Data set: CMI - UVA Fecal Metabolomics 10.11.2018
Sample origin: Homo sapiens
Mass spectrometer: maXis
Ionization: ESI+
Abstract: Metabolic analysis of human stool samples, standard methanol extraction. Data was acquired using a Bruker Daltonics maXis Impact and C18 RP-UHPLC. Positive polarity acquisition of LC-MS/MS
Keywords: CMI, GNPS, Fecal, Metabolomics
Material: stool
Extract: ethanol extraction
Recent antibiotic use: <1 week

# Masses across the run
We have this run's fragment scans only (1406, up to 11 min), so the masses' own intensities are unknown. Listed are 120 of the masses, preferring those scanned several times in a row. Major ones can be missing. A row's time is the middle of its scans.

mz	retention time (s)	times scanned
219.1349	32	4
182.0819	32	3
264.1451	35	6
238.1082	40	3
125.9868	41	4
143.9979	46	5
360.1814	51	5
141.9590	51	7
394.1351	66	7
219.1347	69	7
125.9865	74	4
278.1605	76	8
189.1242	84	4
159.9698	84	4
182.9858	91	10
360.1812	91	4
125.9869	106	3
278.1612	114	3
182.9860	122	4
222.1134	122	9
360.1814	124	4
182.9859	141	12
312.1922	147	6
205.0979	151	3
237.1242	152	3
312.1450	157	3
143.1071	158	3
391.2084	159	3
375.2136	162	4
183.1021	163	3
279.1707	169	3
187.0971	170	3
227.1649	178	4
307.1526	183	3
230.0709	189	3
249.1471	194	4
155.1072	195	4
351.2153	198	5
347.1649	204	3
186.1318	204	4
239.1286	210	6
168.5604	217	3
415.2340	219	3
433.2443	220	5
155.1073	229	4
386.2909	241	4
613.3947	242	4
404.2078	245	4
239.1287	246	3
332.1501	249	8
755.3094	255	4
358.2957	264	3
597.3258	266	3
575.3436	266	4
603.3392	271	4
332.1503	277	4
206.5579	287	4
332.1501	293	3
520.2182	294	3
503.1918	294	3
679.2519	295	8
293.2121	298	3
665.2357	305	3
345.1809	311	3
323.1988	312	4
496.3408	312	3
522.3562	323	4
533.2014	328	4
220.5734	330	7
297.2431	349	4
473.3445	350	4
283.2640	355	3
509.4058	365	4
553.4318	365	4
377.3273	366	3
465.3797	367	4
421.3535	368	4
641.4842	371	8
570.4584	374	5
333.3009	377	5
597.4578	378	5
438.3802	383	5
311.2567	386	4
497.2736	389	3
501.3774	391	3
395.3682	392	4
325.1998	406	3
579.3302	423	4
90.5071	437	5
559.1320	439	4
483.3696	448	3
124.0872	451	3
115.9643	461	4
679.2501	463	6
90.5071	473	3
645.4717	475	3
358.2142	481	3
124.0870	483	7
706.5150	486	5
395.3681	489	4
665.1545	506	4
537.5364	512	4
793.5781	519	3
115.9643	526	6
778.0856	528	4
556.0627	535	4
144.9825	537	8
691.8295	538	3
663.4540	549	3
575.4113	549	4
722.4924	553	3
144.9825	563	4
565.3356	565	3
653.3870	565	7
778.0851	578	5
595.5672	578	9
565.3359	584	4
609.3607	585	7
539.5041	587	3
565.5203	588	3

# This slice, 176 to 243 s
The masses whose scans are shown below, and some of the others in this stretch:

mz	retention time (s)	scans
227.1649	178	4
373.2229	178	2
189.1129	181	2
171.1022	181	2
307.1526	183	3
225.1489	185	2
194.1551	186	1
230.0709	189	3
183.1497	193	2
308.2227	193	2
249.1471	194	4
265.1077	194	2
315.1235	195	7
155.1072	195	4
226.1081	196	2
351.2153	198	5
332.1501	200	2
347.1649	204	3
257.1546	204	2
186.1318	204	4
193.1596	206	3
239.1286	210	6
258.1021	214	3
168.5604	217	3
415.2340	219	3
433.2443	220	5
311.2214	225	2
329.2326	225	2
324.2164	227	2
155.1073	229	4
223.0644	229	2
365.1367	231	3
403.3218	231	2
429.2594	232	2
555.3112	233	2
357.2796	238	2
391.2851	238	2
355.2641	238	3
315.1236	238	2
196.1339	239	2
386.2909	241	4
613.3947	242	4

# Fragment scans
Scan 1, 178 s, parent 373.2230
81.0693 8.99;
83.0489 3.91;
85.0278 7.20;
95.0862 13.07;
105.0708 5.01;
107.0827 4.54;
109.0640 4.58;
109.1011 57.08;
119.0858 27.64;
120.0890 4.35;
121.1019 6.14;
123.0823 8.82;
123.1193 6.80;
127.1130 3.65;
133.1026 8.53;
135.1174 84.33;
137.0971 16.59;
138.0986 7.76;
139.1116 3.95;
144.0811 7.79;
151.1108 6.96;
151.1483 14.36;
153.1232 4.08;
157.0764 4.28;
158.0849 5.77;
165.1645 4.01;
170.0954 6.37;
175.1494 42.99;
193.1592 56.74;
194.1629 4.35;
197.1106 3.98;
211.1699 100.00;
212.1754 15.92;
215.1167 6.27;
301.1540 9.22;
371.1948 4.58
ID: The precursor loses C6H10O5 (an anhydrohexose) to 211.1699. [M+H]+ of C19H32O7; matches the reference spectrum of CC1=C(CCC(C)OC2OC(CO)C(O)C(O)C2O)C(C)(C)CC(=O)C1. Alternative with the same formula: 3,5,5-Trimethyl-4-[3-(beta-D-glucopyranosyloxy)butyl]-2-cyclohexene-1-one (CC1=CC(=O)CC(C)(C)C1CCC(C)OC1OC(CO)C(O)C(O)C1O).

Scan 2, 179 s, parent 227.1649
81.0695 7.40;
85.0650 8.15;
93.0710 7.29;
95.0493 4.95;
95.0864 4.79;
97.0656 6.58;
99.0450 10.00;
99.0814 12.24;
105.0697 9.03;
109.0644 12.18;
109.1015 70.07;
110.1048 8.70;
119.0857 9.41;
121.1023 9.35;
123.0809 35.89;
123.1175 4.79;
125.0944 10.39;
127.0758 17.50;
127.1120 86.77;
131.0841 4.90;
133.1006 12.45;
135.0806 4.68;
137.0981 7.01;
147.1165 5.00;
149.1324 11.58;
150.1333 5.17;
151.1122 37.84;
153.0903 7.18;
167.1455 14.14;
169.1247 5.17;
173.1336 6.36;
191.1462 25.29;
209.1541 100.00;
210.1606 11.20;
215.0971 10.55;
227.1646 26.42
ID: Peaks explained: 209.1541 C13H21O2+, 151.1122 C10H15O+, 127.1120 C8H15O+, 109.1015 C8H13+. Ion formula C13H23O3+; adduct and structure open.

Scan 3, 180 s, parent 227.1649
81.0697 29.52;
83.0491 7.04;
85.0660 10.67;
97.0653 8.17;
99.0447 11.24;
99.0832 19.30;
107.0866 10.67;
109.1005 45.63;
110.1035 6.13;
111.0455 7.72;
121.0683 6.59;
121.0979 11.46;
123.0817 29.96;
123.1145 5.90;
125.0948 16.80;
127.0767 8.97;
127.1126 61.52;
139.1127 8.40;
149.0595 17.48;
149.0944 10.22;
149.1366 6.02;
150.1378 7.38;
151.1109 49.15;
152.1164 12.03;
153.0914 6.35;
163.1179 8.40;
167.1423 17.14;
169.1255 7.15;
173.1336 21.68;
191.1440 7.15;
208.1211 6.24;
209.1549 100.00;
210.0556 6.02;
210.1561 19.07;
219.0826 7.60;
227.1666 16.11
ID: Ion C13H23O3+, likely [M+H]+ of C13H22O3; structure open.

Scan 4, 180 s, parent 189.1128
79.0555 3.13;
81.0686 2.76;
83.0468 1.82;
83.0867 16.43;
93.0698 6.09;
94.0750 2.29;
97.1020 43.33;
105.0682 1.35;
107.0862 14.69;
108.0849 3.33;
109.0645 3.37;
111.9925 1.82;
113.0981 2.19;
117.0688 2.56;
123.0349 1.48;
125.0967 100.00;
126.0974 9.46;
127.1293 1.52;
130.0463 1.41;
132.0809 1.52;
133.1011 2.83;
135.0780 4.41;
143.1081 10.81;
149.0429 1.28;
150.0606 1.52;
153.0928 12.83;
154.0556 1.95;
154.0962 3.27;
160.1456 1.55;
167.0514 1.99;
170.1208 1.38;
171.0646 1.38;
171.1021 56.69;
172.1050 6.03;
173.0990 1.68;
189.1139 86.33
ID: [M+H]+ of Azelaic acid (C9H16O4); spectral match. C(CCCCCC(=O)O)CC(=O)O Stereochemistry is not determined. (Fatty Acyls)

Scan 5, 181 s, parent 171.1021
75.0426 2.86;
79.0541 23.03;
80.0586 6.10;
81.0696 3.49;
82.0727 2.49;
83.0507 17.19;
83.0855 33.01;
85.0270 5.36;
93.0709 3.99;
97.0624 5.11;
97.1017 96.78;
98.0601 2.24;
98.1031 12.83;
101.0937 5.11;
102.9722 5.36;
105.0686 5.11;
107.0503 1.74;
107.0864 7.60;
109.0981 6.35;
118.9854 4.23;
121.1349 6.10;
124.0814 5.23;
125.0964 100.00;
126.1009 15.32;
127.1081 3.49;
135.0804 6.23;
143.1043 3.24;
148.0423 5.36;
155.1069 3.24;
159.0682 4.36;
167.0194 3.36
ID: Elutes with scan 4, and the two masses fit one molecule, C9H16O4, as [M+H]+ there and [M+H-H2O]+ here. The ion is then C9H15O3+.
Possible structures for C9H14O3 [M+H]+ (probability): 0.06 3-butyl-3-methyloxolane-2,5-dione, CCCCC1(C)CC(=O)OC1=O; 0.04 4-butyloxane-2,6-dione, CCCCC1CC(=O)OC(=O)C1; 0.90 other

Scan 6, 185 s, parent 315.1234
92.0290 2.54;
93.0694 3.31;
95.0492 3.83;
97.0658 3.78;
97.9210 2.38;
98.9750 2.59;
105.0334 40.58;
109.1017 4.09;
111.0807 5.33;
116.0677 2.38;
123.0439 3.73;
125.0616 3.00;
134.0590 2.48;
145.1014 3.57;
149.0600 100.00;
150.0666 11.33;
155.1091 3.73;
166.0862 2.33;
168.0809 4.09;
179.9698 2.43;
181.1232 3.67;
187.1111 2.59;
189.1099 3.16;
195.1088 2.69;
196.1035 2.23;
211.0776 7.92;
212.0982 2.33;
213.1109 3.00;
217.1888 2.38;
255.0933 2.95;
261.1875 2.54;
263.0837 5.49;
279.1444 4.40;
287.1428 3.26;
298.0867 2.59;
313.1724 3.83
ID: Fragment formulas: 211.0776 C14H11O2+, 149.0600 C9H9O2+, 105.0334 C7H5O+. Best structure, with high confidence: Diethylene glycol dibenzoate, O=C(OCCOCCOC(=O)c1ccccc1)c1ccccc1 (C18H18O5, [M+H]+).
Possible structures for C18H18O5 [M+H]+ (probability): 0.93 Diethylene glycol dibenzoate, O=C(OCCOCCOC(=O)c1ccccc1)c1ccccc1; 0.07 other

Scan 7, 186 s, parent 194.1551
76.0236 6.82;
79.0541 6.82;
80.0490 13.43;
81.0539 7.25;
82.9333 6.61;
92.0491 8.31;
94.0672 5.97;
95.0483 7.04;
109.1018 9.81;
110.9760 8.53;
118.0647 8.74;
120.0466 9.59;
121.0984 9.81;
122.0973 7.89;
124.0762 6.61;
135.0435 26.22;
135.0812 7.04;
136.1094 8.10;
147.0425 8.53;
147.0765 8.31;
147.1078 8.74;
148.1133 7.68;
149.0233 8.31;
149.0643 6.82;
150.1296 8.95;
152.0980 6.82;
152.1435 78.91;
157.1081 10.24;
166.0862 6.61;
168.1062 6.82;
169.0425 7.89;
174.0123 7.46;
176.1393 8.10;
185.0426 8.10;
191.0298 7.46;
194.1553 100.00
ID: Precursor loses C2H2O to 152.1435. Assigned ions: 152.1435 C10H18N+, 80.0490 C5H6N+. Ion C12H20NO+, likely [M+H]+ of C12H19NO; structure open.

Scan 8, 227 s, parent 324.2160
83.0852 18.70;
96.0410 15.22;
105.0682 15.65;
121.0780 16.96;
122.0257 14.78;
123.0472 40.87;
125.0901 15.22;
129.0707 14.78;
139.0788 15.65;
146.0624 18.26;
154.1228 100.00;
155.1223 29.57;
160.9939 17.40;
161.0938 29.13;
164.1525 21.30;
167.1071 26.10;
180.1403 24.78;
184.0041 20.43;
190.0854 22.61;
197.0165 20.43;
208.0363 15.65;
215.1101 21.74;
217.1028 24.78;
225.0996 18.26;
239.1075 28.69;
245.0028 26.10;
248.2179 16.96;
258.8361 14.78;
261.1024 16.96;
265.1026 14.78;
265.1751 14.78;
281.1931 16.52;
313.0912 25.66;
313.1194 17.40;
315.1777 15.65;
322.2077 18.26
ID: Ion formula C18H30NO4+; adduct and structure open. This scan alone may not settle the call. Some main peaks are unassigned, so the spectrum may be mixed.

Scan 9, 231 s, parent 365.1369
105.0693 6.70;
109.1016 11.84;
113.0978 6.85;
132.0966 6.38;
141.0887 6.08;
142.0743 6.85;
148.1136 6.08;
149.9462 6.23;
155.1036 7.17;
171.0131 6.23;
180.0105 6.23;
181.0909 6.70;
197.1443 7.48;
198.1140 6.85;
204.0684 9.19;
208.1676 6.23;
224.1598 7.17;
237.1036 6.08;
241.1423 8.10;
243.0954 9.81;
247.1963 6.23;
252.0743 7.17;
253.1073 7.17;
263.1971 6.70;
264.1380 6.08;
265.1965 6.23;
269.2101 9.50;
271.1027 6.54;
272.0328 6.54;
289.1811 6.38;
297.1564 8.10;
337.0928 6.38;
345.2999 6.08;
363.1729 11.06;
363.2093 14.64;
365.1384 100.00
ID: Tentative composition C20H22NaO5+. This scan alone may not settle the call.

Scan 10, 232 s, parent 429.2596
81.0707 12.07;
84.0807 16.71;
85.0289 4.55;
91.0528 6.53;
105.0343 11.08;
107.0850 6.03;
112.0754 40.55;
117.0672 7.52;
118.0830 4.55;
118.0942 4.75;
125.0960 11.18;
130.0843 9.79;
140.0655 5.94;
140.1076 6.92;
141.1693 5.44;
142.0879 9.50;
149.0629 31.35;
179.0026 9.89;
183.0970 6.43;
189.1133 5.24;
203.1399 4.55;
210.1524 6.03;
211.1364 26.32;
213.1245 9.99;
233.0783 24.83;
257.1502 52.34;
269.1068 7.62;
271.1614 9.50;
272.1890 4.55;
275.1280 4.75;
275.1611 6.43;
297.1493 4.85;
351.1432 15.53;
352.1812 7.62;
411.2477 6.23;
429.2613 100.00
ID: Precursor loses H2O to 411.2477. Fragments with one fitting formula: 142.0879 C7H12NO2+, 85.0289 C4H5O2+, 84.0807 C5H10N+, 81.0707 C6H9+.

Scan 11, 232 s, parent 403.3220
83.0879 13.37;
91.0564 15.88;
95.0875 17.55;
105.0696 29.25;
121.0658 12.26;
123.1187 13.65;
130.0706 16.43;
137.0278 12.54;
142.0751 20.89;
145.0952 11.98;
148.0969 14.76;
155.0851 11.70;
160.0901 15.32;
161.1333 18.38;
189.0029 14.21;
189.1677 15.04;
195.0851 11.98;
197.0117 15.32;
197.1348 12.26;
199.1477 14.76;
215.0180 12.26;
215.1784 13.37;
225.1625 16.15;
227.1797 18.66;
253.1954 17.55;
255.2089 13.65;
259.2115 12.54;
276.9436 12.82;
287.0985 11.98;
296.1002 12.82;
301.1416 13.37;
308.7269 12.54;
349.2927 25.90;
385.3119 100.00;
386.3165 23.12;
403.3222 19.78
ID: Precursor loses H2O to 385.3119, 3 H2O to 349.2927. Ion formula C26H43O3+; adduct and structure open. Some main peaks are unassigned, so the spectrum may be mixed.

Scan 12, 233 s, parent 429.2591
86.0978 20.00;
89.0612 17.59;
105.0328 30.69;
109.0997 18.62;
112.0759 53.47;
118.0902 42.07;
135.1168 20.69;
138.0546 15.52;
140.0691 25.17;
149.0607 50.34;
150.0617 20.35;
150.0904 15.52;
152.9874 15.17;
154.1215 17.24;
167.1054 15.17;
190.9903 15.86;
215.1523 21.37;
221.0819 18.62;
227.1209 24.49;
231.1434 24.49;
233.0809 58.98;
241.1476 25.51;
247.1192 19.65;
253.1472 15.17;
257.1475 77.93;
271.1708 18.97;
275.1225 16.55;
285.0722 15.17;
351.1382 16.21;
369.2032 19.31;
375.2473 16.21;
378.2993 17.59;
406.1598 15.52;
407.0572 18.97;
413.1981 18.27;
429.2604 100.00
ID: Fragments with one fitting formula: 89.0612 C4H9O2+, 86.0978 C5H12N+.

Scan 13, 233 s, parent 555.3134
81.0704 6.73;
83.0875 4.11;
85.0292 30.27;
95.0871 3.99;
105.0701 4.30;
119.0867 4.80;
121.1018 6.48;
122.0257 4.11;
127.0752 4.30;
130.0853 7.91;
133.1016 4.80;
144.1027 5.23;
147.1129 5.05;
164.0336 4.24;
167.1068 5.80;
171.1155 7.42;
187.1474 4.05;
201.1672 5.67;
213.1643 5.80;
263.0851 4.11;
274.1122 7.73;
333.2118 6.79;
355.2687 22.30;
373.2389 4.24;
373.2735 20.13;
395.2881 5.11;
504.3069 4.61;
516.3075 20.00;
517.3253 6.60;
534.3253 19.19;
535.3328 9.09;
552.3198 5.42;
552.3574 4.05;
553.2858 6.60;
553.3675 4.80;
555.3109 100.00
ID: Fragments with one fitting formula: 147.1129 C6H15N2O2+, 121.1018 C9H13+, 119.0867 C9H11+, 85.0292 C4H5O2+, 81.0704 C6H9+.

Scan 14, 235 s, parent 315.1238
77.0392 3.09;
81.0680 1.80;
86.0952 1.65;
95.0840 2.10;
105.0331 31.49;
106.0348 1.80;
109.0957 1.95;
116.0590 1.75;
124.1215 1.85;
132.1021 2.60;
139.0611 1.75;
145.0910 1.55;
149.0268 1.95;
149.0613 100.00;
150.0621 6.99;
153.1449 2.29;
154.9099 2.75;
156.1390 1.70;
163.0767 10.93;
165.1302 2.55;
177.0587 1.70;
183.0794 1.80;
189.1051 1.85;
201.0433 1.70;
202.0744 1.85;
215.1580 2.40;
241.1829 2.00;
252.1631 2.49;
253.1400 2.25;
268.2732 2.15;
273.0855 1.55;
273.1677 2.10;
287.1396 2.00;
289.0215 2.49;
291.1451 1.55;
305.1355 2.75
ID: Ion C18H19O5+, likely [M+H]+ of C18H18O5; structure open. This scan alone may not settle the call.
Possible structures for C18H18O5 [M+H]+ (probability): 0.39 Diethylene glycol dibenzoate, O=C(OCCOCCOC(=O)c1ccccc1)c1ccccc1; 0.61 other

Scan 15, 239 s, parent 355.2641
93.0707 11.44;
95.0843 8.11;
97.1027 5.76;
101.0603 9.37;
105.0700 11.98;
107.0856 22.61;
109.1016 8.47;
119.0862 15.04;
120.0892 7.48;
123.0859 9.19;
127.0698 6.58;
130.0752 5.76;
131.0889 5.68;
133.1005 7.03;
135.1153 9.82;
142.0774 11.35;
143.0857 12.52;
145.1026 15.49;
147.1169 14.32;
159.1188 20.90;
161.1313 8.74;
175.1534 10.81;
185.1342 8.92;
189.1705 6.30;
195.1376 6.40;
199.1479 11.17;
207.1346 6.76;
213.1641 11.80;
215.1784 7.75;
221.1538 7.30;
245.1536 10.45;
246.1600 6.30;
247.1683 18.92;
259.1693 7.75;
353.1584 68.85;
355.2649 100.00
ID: Ion formula C24H35O2+; adduct and structure open. Class: Steroids and steroid derivatives. Possibly formed in the source.

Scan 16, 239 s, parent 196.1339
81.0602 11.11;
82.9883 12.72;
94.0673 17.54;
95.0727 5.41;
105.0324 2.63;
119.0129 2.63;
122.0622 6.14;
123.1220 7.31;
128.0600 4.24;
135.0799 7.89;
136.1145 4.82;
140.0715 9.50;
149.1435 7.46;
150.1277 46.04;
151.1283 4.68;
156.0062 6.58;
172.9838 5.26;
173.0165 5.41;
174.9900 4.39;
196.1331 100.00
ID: Precursor loses CH2O2 to 150.1277, C4H8 to 140.0715. Assigned product ions: 150.1277 C10H16N+, 140.0715 C7H10NO2+, 135.0799 C9H11O+. Ion formula C11H18NO2+; adduct and structure open.

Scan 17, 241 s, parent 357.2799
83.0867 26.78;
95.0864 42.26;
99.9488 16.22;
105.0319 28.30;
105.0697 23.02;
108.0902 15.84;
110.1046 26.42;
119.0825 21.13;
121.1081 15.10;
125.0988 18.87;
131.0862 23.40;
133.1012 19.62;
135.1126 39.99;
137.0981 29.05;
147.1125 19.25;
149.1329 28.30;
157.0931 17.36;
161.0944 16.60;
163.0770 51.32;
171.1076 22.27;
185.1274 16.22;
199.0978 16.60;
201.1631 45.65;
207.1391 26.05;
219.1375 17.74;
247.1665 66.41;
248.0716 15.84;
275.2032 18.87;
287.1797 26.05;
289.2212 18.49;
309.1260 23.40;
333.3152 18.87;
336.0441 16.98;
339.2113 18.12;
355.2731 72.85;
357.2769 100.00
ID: Tentative composition C24H37O2+. Some main peaks are unassigned, so the spectrum may be mixed.

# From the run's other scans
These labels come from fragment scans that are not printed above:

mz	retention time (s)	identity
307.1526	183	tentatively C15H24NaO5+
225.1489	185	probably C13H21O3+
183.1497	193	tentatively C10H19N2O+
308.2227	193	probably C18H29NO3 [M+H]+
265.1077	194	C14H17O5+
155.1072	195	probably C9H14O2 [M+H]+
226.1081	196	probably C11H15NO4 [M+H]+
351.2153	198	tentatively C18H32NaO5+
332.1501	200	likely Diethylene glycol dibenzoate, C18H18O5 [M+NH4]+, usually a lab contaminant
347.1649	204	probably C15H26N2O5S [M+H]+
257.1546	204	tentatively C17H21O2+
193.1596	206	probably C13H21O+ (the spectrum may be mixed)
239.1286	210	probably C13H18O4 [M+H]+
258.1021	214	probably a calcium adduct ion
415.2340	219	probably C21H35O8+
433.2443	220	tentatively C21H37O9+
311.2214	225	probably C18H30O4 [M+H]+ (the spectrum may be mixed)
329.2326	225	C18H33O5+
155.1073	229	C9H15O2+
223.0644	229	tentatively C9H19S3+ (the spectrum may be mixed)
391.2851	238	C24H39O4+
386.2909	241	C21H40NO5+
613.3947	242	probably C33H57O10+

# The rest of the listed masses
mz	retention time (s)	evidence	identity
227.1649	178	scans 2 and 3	probably C13H22O3 [M+H]+
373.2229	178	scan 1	putatively CC1=C(CCC(C)OC2OC(CO)C(O)C(O)C2O)C(C)(C)CC(=O)C1 or an isomer, C19H32O7 [M+H]+
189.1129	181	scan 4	putatively Azelaic acid, C9H16O4 [M+H]+
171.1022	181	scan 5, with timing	probably [M+H-H2O]+ of the molecule that gives 189.1129 (putatively Azelaic acid)
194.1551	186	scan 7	probably C12H19NO [M+H]+
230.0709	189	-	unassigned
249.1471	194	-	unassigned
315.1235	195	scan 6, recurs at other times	Diethylene glycol dibenzoate, C18H18O5 [M+H]+, usually a lab contaminant (perhaps background, or a peak's tail)
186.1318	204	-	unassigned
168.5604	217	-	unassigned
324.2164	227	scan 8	probably C18H30NO4+ (the spectrum may be mixed)
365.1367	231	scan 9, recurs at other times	tentatively C20H22NaO5+ (perhaps background, or a peak's tail)
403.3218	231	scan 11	probably C26H43O3+ (the spectrum may be mixed)
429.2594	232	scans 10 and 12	unassigned
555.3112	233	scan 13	unassigned
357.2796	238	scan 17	tentatively C24H37O2+ (the spectrum may be mixed)
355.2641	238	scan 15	C24H35O2+
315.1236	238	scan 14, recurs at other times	probably C18H18O5 [M+H]+ (perhaps background, or a peak's tail)
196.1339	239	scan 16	probably C11H18NO2+

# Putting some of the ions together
- At 181 s, 2 masses probably come from one molecule, putatively Azelaic acid (C9H16O4): 189.1129 [M+H]+ and 171.1022 [M+H-H2O]+.